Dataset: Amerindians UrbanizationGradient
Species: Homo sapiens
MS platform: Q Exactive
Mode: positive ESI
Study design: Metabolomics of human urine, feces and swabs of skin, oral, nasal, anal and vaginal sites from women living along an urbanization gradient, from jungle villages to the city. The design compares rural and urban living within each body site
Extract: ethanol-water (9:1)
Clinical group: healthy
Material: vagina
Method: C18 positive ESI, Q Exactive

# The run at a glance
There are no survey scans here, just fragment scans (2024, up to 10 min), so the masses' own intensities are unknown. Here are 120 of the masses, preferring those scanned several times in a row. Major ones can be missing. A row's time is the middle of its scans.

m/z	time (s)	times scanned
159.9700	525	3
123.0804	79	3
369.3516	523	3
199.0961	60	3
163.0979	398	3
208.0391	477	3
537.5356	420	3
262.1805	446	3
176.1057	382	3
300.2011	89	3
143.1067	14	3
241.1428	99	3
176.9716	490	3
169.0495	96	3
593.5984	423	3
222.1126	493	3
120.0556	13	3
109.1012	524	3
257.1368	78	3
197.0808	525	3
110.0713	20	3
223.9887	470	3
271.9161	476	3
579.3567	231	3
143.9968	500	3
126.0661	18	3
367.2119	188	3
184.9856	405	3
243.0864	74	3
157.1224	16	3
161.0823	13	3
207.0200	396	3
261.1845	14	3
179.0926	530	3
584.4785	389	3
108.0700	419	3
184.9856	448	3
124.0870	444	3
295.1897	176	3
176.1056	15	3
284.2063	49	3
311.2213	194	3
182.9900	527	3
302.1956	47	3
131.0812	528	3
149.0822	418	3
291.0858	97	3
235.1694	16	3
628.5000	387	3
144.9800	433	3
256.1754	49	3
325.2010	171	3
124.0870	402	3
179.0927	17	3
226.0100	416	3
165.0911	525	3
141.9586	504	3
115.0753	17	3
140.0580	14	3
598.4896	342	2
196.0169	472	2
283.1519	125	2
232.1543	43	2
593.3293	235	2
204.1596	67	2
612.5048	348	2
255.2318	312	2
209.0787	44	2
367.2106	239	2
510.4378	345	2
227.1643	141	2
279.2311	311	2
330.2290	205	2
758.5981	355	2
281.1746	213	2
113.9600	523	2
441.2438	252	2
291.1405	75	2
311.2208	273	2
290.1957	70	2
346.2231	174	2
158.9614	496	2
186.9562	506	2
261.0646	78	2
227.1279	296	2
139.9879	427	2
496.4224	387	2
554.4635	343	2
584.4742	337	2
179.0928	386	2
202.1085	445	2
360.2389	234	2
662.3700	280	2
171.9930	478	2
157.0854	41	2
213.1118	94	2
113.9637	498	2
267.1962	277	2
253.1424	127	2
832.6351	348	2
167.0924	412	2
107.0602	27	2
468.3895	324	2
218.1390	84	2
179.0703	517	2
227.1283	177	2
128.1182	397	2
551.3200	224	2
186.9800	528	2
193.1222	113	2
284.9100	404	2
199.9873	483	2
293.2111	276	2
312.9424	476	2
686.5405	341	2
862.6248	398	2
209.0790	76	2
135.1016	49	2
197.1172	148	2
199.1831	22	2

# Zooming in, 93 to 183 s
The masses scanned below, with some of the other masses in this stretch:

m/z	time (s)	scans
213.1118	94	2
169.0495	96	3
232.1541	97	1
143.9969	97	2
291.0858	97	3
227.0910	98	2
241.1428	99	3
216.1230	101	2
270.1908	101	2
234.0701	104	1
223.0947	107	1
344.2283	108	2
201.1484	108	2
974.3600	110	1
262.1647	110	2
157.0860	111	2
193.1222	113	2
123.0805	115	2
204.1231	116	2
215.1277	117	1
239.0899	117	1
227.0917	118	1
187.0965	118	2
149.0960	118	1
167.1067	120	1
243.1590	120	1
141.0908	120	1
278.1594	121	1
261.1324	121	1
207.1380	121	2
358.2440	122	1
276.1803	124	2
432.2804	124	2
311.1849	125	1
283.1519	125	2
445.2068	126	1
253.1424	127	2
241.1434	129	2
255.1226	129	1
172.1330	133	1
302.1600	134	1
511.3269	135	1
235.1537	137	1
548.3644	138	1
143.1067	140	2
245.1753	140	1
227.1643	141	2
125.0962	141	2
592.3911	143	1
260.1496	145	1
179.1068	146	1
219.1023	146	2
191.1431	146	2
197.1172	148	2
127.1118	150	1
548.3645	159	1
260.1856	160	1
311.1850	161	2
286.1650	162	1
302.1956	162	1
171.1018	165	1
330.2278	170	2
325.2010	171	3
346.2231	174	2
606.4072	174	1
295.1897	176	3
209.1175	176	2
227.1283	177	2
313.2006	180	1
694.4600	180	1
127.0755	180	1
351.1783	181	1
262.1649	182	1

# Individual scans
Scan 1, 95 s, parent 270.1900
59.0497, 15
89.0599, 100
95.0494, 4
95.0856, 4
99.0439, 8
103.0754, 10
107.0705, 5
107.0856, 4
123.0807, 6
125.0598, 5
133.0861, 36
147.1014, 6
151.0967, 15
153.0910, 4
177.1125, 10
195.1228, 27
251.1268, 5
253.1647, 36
Likely formula C11H24O6 ([M+NH4]+, ion C11H28NO6+). Estimated probability 0.96. Class: Organooxygen compounds.
Peak formulas, by exact mass: 59.0497 C3H7O+ | 89.0599 C4H9O2+ | 95.0856 C7H11+ | 99.0439 C5H7O2+ | 103.0754 C5H11O2+ | 107.0705 C4H11O3+ | 125.0598 C7H9O2+ | 133.0861 C6H13O3+ | 147.1014 C7H15O3+ | 151.0967 C6H15O4+ | 153.0910 C9H13O2+ | 177.1125 C8H17O4+ | 195.1228 C8H19O5+ (C3H9NO lost) | 253.1647 C11H25O6+ (NH3 lost)
Chance of each structure for C11H24O6 [M+NH4]+: CC(CO)OCCOCCOCCOCCO (in silico): 10% | CC(O)COCCOCCOCCOCCO: 10% | 2,5,8,11,14-Pentaoxahexadecan-16-ol, COCCOCCOCCOCCOCCO: 7% | other: 73%

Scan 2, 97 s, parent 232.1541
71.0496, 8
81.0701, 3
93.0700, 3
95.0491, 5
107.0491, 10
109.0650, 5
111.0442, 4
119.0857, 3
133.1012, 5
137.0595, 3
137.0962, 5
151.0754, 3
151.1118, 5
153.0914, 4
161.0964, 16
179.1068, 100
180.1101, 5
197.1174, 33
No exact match. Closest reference: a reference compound, CC(C)(O)C1CC=C(CCO)C(O)C1 ([M+NH4]+ 218.1751), shifted by +13.9793 (+O -H2). 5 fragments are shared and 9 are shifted. So [M+NH4]+ of C11H18O4. The scaffold is a hypothesis.
Peak formulas, by exact mass: 81.0701 C6H9+ | 93.0700 C7H9+ | 95.0491 C6H7O+ | 107.0491 C7H7O+ | 109.0650 C7H9O+ | 111.0442 C6H7O2+ | 119.0857 C9H11+ | 137.0595 C8H9O2+ | 137.0962 C9H13O+ | 161.0964 C11H13O+ | 179.1068 C11H15O2+ (2 H2O + NH3 lost) | 197.1174 C11H17O3+ (H2O + NH3 lost)

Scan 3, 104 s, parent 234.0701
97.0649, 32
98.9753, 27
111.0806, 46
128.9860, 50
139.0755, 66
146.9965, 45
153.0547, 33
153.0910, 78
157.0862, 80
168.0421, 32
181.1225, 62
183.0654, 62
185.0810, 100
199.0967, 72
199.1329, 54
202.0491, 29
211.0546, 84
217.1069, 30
No confident formula. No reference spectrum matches.

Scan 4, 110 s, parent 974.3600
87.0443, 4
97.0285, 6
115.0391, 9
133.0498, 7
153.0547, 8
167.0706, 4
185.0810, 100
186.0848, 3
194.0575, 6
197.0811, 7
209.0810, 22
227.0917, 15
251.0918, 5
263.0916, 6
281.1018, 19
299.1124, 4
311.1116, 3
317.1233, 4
Fragments with one fitting formula: 153.0547 C8H9O3+, 133.0498 C5H9O4+, 115.0391 C5H7O3+, 97.0285 C5H5O2+. No confident formula. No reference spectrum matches.

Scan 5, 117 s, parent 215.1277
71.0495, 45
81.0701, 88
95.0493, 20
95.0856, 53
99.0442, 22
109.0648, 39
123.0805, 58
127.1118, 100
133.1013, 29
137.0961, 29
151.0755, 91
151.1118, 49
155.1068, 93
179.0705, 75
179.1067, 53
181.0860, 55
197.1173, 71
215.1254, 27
Ion formula C11H19O4+; adduct and structure open. Estimated probability 1.00.
Peak formulas, by exact mass: 71.0495 C4H7O+ | 81.0701 C6H9+ | 95.0493 C6H7O+ | 95.0856 C7H11+ | 99.0442 C5H7O2+ | 109.0648 C7H9O+ | 127.1118 C8H15O+ (C3H4O3 lost) | 133.1013 C10H13+ | 137.0961 C9H13O+ (C2H6O3 lost) | 151.0755 C9H11O2+ | 151.1118 C10H15O+ (CH2O2 + H2O lost) | 155.1068 C9H15O2+ (C2H4O2 lost) | 179.1067 C11H15O2+ (2 H2O lost) | 181.0860 C10H13O3+ | 197.1173 C11H17O3+ (H2O lost)

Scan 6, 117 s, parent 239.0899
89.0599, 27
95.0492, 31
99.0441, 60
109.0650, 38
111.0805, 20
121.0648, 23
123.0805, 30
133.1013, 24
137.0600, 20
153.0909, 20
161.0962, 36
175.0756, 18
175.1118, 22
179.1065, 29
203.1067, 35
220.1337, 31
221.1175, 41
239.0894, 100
Ion formula C10H16NaO5+; adduct and structure open. This ion alone may not settle the call. Estimated probability 0.92.
Peak formulas, by exact mass: 89.0599 C4H9O2+ | 95.0492 C6H7O+ | 99.0441 C5H7O2+ | 109.0650 C7H9O+ | 111.0805 C7H11O+ | 121.0648 C8H9O+ | 137.0600 C8H9O2+ | 153.0909 C9H13O2+ (CH3NaO3 lost) | 239.0894 C10H16NaO5+ (precursor)

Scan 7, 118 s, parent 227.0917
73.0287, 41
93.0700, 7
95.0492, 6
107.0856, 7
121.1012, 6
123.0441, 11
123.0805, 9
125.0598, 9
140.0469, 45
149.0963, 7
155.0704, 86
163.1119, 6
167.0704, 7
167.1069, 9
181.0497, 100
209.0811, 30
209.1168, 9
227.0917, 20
Likely formula C11H14O5 ([M+H]+, ion C11H15O5+). Estimated probability 0.98. Class: Organooxygen compounds.
Peak formulas, by exact mass: 73.0287 C3H5O2+ | 93.0700 C7H9+ | 95.0492 C6H7O+ | 107.0856 C8H11+ | 123.0441 C7H7O2+ | 125.0598 C7H9O2+ | 140.0469 C7H8O3+• | 149.0963 C10H13O+ (CH2O4 lost) | 155.0704 C8H11O3+ (C3H4O2 lost) | 167.0704 C9H11O3+ (C2H4O2 lost) | 181.0497 C9H9O4+ (C2H6O lost) | 209.0811 C11H13O4+ (H2O lost) | 227.0917 C11H15O5+ (precursor)
Chance of each structure for C11H14O5 [M+H]+: COc1cc(C(=O)CCO)cc(OC)c1O: 44% | COc1cc(C(=O)CCO)cc(CO)c1O: 3% | other: 53%

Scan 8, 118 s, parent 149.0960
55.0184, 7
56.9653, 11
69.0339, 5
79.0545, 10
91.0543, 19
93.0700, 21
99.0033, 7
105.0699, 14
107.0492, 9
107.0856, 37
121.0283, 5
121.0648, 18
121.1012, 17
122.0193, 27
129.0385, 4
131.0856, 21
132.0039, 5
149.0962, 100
Ion formula C10H13O+; adduct and structure open. Estimated probability 1.00.
Peak formulas, by exact mass: 55.0184 C3H3O+ (C7H10 lost) | 69.0339 C4H5O+ (C6H8 lost) | 79.0545 C6H7+ (C4H6O lost) | 91.0543 C7H7+ (C3H6O lost) | 93.0700 C7H9+ (C3H4O lost) | 105.0699 C8H9+ (C2H4O lost) | 107.0492 C7H7O+ (C3H6 lost) | 107.0856 C8H11+ (C2H2O lost) | 121.0648 C8H9O+ (C2H4 lost) | 131.0856 C10H11+ (H2O lost) | 149.0962 C10H13O+ (precursor)

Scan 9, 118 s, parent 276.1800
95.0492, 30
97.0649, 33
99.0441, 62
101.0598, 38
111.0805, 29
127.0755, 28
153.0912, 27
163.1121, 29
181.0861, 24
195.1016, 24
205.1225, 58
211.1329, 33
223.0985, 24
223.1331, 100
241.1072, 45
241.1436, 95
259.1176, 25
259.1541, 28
Likely formula C13H22O5 ([M+NH4]+, ion C13H26NO5+). Estimated probability 0.99.
Peak formulas, by exact mass: 95.0492 C6H7O+ | 97.0649 C6H9O+ | 99.0441 C5H7O2+ | 101.0598 C5H9O2+ | 111.0805 C7H11O+ | 127.0755 C7H11O2+ | 163.1121 C11H15O+ | 181.0861 C10H13O3+ | 195.1016 C11H15O3+ | 205.1225 C13H17O2+ | 211.1329 C12H19O3+ | 223.1331 C13H19O3+ (2 H2O + NH3 lost) | 241.1436 C13H21O4+ (H2O + NH3 lost) | 259.1541 C13H23O5+ (NH3 lost)

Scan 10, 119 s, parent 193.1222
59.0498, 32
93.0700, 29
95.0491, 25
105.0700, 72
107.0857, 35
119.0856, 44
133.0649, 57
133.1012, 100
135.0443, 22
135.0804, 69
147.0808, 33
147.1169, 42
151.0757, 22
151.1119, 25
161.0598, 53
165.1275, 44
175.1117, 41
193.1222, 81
Ion formula C12H17O2+; adduct and structure open. Estimated probability 1.00.
Peak formulas, by exact mass: 59.0498 C3H7O+ | 93.0700 C7H9+ | 95.0491 C6H7O+ (C6H10O lost) | 105.0700 C8H9+ (C4H8O2 lost) | 107.0857 C8H11+ (C4H6O2 lost) | 119.0856 C9H11+ (C3H6O2 lost) | 133.0649 C9H9O+ (C3H8O lost) | 133.1012 C10H13+ (C2H4O2 lost) | 135.0443 C8H7O2+ (C4H10 lost) | 135.0804 C9H11O+ (C3H6O lost) | 147.0808 C10H11O+ (C2H6O lost) | 147.1169 C11H15+ (CH2O2 lost) | 151.0757 C9H11O2+ (C3H6 lost) | 151.1119 C10H15O+ (C2H2O lost) | 165.1275 C11H17O+ (CO lost) | 175.1117 C12H15O+ (H2O lost) | 193.1222 C12H17O2+ (precursor)

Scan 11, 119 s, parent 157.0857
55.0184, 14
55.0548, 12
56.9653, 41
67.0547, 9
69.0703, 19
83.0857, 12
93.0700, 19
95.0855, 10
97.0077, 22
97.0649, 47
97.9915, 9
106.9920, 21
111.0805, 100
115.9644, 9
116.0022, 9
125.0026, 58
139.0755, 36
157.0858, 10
Likely formula C8H12O3 ([M+H]+, ion C8H13O3+). Estimated probability 0.92.
Peak formulas, by exact mass: 55.0184 C3H3O+ | 55.0548 C4H7+ | 67.0547 C5H7+ (C3H6O3 lost) | 69.0703 C5H9+ (C3H4O3 lost) | 83.0857 C6H11+ (C2H2O3 lost) | 93.0700 C7H9+ (CH2O2 + H2O lost) | 95.0855 C7H11+ (CH2O3 lost) | 97.0649 C6H9O+ (C2H4O2 lost) | 111.0805 C7H11O+ (CH2O2 lost) | 139.0755 C8H11O2+ (H2O lost) | 157.0858 C8H13O3+ (precursor)

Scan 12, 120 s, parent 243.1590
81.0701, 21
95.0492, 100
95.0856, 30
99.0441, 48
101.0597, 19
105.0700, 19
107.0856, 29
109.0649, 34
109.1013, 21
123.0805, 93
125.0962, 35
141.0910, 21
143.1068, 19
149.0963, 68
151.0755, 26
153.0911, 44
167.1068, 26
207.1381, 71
Ion formula C13H23O4+; adduct and structure open. Estimated probability 1.00.
Peak formulas, by exact mass: 81.0701 C6H9+ | 95.0492 C6H7O+ | 95.0856 C7H11+ | 99.0441 C5H7O2+ | 101.0597 C5H9O2+ | 105.0700 C8H9+ | 107.0856 C8H11+ | 109.0649 C7H9O+ | 109.1013 C8H13+ | 141.0910 C8H13O2+ | 143.1068 C8H15O2+ | 149.0963 C10H13O+ | 153.0911 C9H13O2+ (C4H10O2 lost) | 167.1068 C10H15O2+ (C3H8O2 lost) | 207.1381 C13H19O2+ (2 H2O lost)

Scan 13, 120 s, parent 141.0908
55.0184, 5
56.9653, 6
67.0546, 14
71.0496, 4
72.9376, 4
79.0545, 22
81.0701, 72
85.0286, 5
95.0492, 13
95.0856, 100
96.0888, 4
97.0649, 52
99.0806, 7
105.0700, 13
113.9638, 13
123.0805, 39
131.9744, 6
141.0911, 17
Ion formula C8H13O2+; adduct and structure open. Estimated probability 1.00.
Peak formulas, by exact mass: 55.0184 C3H3O+ (C5H10O lost) | 67.0546 C5H7+ (C3H6O2 lost) | 71.0496 C4H7O+ (C4H6O lost) | 79.0545 C6H7+ (C2H6O2 lost) | 81.0701 C6H9+ (C2H4O2 lost) | 85.0286 C4H5O2+ (C4H8 lost) | 95.0492 C6H7O+ (C2H6O lost) | 95.0856 C7H11+ (CH2O2 lost) | 97.0649 C6H9O+ (C2H4O lost) | 99.0806 C6H11O+ (C2H2O lost) | 105.0700 C8H9+ (2 H2O lost) | 141.0911 C8H13O2+ (precursor)

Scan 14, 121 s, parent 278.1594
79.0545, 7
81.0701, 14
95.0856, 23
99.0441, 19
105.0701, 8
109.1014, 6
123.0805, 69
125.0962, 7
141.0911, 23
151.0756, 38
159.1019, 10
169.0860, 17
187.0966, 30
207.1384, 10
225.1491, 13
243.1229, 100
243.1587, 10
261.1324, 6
Likely formula C12H20O6 ([M+NH4]+, ion C12H24NO6+). Estimated probability 0.96.
Peak formulas, by exact mass: 79.0545 C6H7+ | 81.0701 C6H9+ | 95.0856 C7H11+ | 99.0441 C5H7O2+ | 105.0701 C8H9+ | 109.1014 C8H13+ | 141.0911 C8H13O2+ | 151.0756 C9H11O2+ | 159.1019 C8H15O3+ | 169.0860 C9H13O3+ | 187.0966 C9H15O4+ (C3H9NO2 lost) | 243.1229 C12H19O5+ (H2O + NH3 lost) | 261.1324 C12H21O6+ (NH3 lost)

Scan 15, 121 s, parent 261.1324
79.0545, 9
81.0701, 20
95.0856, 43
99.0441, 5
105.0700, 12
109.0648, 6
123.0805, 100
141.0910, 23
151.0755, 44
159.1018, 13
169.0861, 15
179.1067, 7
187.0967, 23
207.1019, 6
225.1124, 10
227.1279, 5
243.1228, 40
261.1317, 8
Elutes with scan 14, and the two masses fit one molecule, C12H20O6, as [M+NH4]+ there and [M+H]+ here. The ion is then C12H21O6+.
Peak formulas, by exact mass: 79.0545 C6H7+ | 81.0701 C6H9+ | 95.0856 C7H11+ | 99.0441 C5H7O2+ | 105.0700 C8H9+ | 109.0648 C7H9O+ | 141.0910 C8H13O2+ | 151.0755 C9H11O2+ | 159.1018 C8H15O3+ | 169.0861 C9H13O3+ (C3H8O3 lost) | 179.1067 C11H15O2+ | 187.0967 C9H15O4+ (C3H6O2 lost) | 207.1019 C12H15O3+ (3 H2O lost) | 225.1124 C12H17O4+ (2 H2O lost) | 243.1228 C12H19O5+ (H2O lost) | 261.1317 C12H21O6+ (precursor)

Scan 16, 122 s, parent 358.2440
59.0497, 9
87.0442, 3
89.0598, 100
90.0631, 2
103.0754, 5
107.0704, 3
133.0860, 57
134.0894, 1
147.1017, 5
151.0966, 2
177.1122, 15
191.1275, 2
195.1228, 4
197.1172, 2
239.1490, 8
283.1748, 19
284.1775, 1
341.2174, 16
Likely formula C15H32O8 ([M+NH4]+, ion C15H36NO8+). Estimated probability 0.99. Class: Organooxygen compounds.
Peak formulas, by exact mass: 59.0497 C3H7O+ | 89.0598 C4H9O2+ | 103.0754 C5H11O2+ | 133.0860 C6H13O3+ | 147.1017 C7H15O3+ | 177.1122 C8H17O4+ | 195.1228 C8H19O5+ | 239.1490 C10H23O6+ | 283.1748 C12H27O7+ (C3H9NO lost) | 341.2174 C15H33O8+ (NH3 lost)

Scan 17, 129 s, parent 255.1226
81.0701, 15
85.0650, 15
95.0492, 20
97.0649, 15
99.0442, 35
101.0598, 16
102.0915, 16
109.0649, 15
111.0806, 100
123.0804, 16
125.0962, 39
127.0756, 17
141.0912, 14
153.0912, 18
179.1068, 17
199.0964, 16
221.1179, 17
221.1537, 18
Ion formula C13H19O5+; adduct and structure open. This ion alone may not settle the call. Estimated probability 0.95.
Peak formulas, by exact mass: 81.0701 C6H9+ | 85.0650 C5H9O+ | 95.0492 C6H7O+ | 97.0649 C6H9O+ | 99.0442 C5H7O2+ | 101.0598 C5H9O2+ | 109.0649 C7H9O+ | 111.0806 C7H11O+ | 127.0756 C7H11O2+ | 141.0912 C8H13O2+ | 153.0912 C9H13O2+ | 179.1068 C11H15O2+ (C2H4O3 lost) | 199.0964 C10H15O4+ (C3H4O lost)

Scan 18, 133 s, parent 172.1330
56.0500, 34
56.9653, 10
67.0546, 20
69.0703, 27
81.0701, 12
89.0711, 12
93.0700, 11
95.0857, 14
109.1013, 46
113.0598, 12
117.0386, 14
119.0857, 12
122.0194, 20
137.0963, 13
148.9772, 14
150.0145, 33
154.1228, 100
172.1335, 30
Likely formula C9H17NO2 ([M+H]+, ion C9H18NO2+). Estimated probability 0.79.
Peak formulas, by exact mass: 56.0500 C3H6N+ | 67.0546 C5H7+ | 69.0703 C5H9+ | 81.0701 C6H9+ (C3H9NO2 lost) | 93.0700 C7H9+ | 95.0857 C7H11+ (C2H7NO2 lost) | 109.1013 C8H13+ (CH5NO2 lost) | 113.0598 C6H9O2+ (C3H9N lost) | 119.0857 C9H11+ (2 H2O + NH3 lost) | 137.0963 C9H13O+ (H2O + NH3 lost) | 154.1228 C9H16NO+ (H2O lost) | 172.1335 C9H18NO2+ (precursor)

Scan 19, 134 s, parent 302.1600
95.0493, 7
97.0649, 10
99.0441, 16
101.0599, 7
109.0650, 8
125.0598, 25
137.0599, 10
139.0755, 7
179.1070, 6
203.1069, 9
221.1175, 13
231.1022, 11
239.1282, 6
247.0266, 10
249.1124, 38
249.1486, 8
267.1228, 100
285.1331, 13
Likely formula C14H20O6 ([M+NH4]+, ion C14H24NO6+). Estimated probability 0.99.
Peak formulas, by exact mass: 95.0493 C6H7O+ | 97.0649 C6H9O+ | 99.0441 C5H7O2+ | 101.0599 C5H9O2+ | 109.0650 C7H9O+ | 125.0598 C7H9O2+ | 137.0599 C8H9O2+ | 139.0755 C8H11O2+ | 179.1070 C11H15O2+ | 203.1069 C13H15O2+ | 221.1175 C13H17O3+ | 231.1022 C14H15O3+ | 239.1282 C13H19O4+ (CH5NO2 lost) | 249.1124 C14H17O4+ (2 H2O + NH3 lost) | 267.1228 C14H19O5+ (H2O + NH3 lost) | 285.1331 C14H21O6+ (NH3 lost)

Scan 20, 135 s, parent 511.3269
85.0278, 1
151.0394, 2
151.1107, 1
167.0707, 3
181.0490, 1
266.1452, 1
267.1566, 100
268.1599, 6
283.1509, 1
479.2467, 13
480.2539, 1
Ion formula C26H48NaO8+; adduct and structure open. Estimated probability 0.98.
Peak formulas, by exact mass: 267.1566 C13H24NaO4+

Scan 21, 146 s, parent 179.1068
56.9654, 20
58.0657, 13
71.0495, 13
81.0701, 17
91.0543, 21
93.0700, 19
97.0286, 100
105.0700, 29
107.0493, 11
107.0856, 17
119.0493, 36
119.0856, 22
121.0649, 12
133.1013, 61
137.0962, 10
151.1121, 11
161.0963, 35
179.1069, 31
Ion formula C11H15O2+; adduct and structure open. Estimated probability 1.00.
Peak formulas, by exact mass: 71.0495 C4H7O+ | 81.0701 C6H9+ (C5H6O2 lost) | 91.0543 C7H7+ (C4H8O2 lost) | 93.0700 C7H9+ (C4H6O2 lost) | 97.0286 C5H5O2+ (C6H10 lost) | 105.0700 C8H9+ (C3H6O2 lost) | 107.0493 C7H7O+ (C4H8O lost) | 107.0856 C8H11+ (C3H4O2 lost) | 119.0493 C8H7O+ (C3H8O lost) | 119.0856 C9H11+ (C2H4O2 lost) | 121.0649 C8H9O+ (C3H6O lost) | 133.1013 C10H13+ (CH2O2 lost) | 137.0962 C9H13O+ (C2H2O lost) | 151.1121 C10H15O+ (CO lost) | 161.0963 C11H13O+ (H2O lost) | 179.1069 C11H15O2+ (precursor)

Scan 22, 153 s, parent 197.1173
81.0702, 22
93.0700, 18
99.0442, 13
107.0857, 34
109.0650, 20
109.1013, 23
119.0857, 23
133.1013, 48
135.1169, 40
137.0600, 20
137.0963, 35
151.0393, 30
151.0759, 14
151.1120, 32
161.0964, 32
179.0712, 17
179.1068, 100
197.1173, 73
Likely Loliolide, CC1(C)CC(O)CC2(C)OC(=O)C=C12 (C11H16O3, [M+H]+). Estimated probability 0.81. Class: Benzofurans.
Peak formulas, by exact mass: 81.0702 C6H9+ | 93.0700 C7H9+ | 99.0442 C5H7O2+ (C6H10O lost) | 107.0857 C8H11+ (C3H6O3 lost) | 109.0650 C7H9O+ (C4H8O2 lost) | 109.1013 C8H13+ (C3H4O3 lost) | 119.0857 C9H11+ (C2H6O3 lost) | 133.1013 C10H13+ (CH2O2 + H2O lost) | 135.1169 C10H15+ (CH2O3 lost) | 137.0600 C8H9O2+ (C3H8O lost) | 137.0963 C9H13O+ (C2H4O2 lost) | 151.0759 C9H11O2+ (C2H6O lost) | 151.1120 C10H15O+ (CH2O2 lost) | 161.0964 C11H13O+ (2 H2O lost) | 179.1068 C11H15O2+ (H2O lost) | 197.1173 C11H17O3+ (precursor)
Chance of each structure for C11H16O3 [M+H]+: Loliolide, CC1(C)CC(O)CC2(C)OC(=O)C=C12: 81% | other: 19%

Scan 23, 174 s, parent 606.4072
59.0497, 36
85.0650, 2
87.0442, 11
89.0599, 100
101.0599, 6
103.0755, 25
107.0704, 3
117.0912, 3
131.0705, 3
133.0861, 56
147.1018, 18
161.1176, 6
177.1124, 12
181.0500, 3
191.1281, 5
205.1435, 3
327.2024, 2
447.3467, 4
Likely formula C27H56O13 ([M+NH4]+, ion C27H60NO13+). Estimated probability 0.97. Class: Organooxygen compounds.
Peak formulas, by exact mass: 59.0497 C3H7O+ | 87.0442 C4H7O2+ | 89.0599 C4H9O2+ | 101.0599 C5H9O2+ | 103.0755 C5H11O2+ | 133.0861 C6H13O3+ | 147.1018 C7H15O3+ | 161.1176 C8H17O3+ | 177.1124 C8H17O4+ | 191.1281 C9H19O4+

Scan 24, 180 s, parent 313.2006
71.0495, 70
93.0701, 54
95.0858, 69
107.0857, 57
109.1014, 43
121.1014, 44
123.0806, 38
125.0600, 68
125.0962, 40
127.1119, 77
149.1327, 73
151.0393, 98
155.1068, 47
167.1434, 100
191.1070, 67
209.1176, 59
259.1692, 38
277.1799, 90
Likely formula C17H28O5 ([M+H]+, ion C17H29O5+). Estimated probability 0.79.
Peak formulas, by exact mass: 71.0495 C4H7O+ | 93.0701 C7H9+ | 95.0858 C7H11+ | 107.0857 C8H11+ | 109.1014 C8H13+ | 125.0600 C7H9O2+ | 127.1119 C8H15O+ | 149.1327 C11H17+ | 151.0393 C8H7O3+ | 155.1068 C9H15O2+ | 167.1434 C11H19O+ | 209.1176 C12H17O3+ | 259.1692 C17H23O2+ (3 H2O lost) | 277.1799 C17H25O3+ (2 H2O lost)

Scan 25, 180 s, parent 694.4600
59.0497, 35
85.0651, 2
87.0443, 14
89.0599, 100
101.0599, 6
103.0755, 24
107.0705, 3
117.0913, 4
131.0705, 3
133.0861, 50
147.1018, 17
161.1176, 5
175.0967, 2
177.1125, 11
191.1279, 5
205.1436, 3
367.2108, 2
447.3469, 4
Likely formula C31H64O15 ([M+NH4]+, ion C31H68NO15+). Estimated probability 0.84. Class: Organooxygen compounds.
Peak formulas, by exact mass: 59.0497 C3H7O+ | 87.0443 C4H7O2+ | 89.0599 C4H9O2+ | 101.0599 C5H9O2+ | 103.0755 C5H11O2+ | 133.0861 C6H13O3+ | 147.1018 C7H15O3+ | 161.1176 C8H17O3+ | 177.1125 C8H17O4+ | 191.1279 C9H19O4+

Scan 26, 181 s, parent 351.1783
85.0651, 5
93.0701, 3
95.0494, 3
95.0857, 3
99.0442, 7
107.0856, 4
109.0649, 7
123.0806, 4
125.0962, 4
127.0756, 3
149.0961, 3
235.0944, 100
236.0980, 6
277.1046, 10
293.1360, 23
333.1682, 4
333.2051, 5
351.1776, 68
Likely formula C17H28O6 ([M+Na]+, ion C17H28NaO6+). This scan alone may not settle the call. Estimated probability 0.83.
Peak formulas, by exact mass: 85.0651 C5H9O+ | 99.0442 C5H7O2+ | 107.0856 C8H11+ | 109.0649 C7H9O+ | 235.0944 C11H16NaO4+ | 277.1046 C13H18NaO5+ (C4H10O lost) | 293.1360 C14H22NaO5+ (C3H6O lost) | 351.1776 C17H28NaO6+ (precursor)

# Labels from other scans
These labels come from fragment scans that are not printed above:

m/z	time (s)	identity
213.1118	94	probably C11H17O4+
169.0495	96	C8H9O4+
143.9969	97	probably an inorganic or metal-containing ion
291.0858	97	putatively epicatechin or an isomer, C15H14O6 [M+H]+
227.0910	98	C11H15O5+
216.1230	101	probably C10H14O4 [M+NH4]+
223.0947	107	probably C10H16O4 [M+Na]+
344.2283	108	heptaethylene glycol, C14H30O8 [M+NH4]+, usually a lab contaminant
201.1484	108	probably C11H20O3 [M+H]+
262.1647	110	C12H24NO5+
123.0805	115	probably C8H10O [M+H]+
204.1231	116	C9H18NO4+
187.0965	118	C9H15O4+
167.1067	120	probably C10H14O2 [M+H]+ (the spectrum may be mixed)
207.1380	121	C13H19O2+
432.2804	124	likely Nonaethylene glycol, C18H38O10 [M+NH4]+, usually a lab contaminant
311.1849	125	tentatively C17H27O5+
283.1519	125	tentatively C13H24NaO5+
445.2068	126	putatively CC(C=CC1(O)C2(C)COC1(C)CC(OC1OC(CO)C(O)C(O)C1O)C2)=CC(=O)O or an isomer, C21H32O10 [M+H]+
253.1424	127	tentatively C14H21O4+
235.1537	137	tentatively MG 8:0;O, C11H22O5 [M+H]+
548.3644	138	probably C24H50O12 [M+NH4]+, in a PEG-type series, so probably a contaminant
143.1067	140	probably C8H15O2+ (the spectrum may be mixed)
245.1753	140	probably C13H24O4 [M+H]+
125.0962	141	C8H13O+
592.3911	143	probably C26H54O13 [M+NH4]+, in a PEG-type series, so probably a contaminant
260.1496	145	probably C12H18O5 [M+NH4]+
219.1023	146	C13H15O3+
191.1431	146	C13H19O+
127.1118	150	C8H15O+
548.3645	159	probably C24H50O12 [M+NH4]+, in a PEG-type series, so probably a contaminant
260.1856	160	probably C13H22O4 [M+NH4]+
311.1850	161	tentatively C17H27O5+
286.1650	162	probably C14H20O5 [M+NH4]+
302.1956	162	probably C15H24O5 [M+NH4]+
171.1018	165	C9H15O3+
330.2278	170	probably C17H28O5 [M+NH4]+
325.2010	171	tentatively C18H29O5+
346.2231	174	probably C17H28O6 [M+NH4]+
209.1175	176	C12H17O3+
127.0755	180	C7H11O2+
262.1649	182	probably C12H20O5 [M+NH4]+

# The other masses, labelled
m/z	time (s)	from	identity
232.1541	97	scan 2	probably C11H18O4 [M+NH4]+
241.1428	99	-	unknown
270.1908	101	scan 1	probably C11H24O6 [M+NH4]+, in a PEG-type series, so probably a contaminant
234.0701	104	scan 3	unknown
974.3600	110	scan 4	unknown
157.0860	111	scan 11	probably C8H12O3 [M+H]+
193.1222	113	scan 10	C12H17O2+
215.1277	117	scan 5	C11H19O4+
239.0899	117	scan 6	probably C10H16NaO5+
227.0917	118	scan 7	probably C11H14O5 [M+H]+
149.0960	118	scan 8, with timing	probably [M+H-H2O]+ of the molecule that gives 167.1067 (C10H14O2)
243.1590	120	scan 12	C13H23O4+
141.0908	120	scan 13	C8H13O2+
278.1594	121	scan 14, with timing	probably [M+NH4]+ of the molecule that gives 261.1324 (C12H20O6)
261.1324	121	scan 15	probably C12H20O6 [M+H]+
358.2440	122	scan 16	probably C15H32O8 [M+NH4]+, in a PEG-type series, so probably a contaminant
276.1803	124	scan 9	probably C13H22O5 [M+NH4]+
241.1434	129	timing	probably [M+H-H2O]+ of the molecule that gives 276.1803 (C13H22O5)
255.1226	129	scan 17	probably C13H19O5+
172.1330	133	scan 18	probably C9H17NO2 [M+H]+
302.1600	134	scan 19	probably C14H20O6 [M+NH4]+
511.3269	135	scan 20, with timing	probably [2M+Na]+ of the molecule that gives 245.1753 (C13H24O4)
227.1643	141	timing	probably [M+H-H2O]+ of the molecule that gives 245.1753 (C13H24O4)
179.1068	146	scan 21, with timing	probably [M+H-H2O]+ of the molecule that gives 197.1172 (likely Loliolide)
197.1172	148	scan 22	likely Loliolide, C11H16O3 [M+H]+
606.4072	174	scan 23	probably C27H56O13 [M+NH4]+
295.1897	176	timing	probably [M+H-H2O]+ of the molecule that gives 313.2006 (C17H28O5)
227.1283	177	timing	probably [M+H-H2O]+ of the molecule that gives 262.1649 (C12H20O5)
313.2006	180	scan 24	probably C17H28O5 [M+H]+
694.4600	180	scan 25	probably C31H64O15 [M+NH4]+
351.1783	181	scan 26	probably C17H28O6 [M+Na]+

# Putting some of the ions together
- At 120 s, 2 masses probably come from one molecule, C10H14O2: 167.1067 [M+H]+ and 149.0960 [M+H-H2O]+.
- At 121 s, 2 masses probably come from one molecule, C12H20O6: 261.1324 [M+H]+ and 278.1594 [M+NH4]+.
- At 124 s, 2 masses probably come from one molecule, C13H22O5: 276.1803 [M+NH4]+ and 241.1434 [M+H-H2O]+.
- At 140 s, 3 masses probably come from one molecule, C13H24O4: 245.1753 [M+H]+, 227.1643 [M+H-H2O]+ and 511.3269 [2M+Na]+.
- At 148 s, 2 masses probably come from one molecule, likely Loliolide (C11H16O3): 197.1172 [M+H]+ and 179.1068 [M+H-H2O]+.
- At 180 s, 2 masses probably come from one molecule, C17H28O5: 313.2006 [M+H]+ and 295.1897 [M+H-H2O]+.
- At 182 s, 2 masses probably come from one molecule, C12H20O5: 262.1649 [M+NH4]+ and 227.1283 [M+H-H2O]+.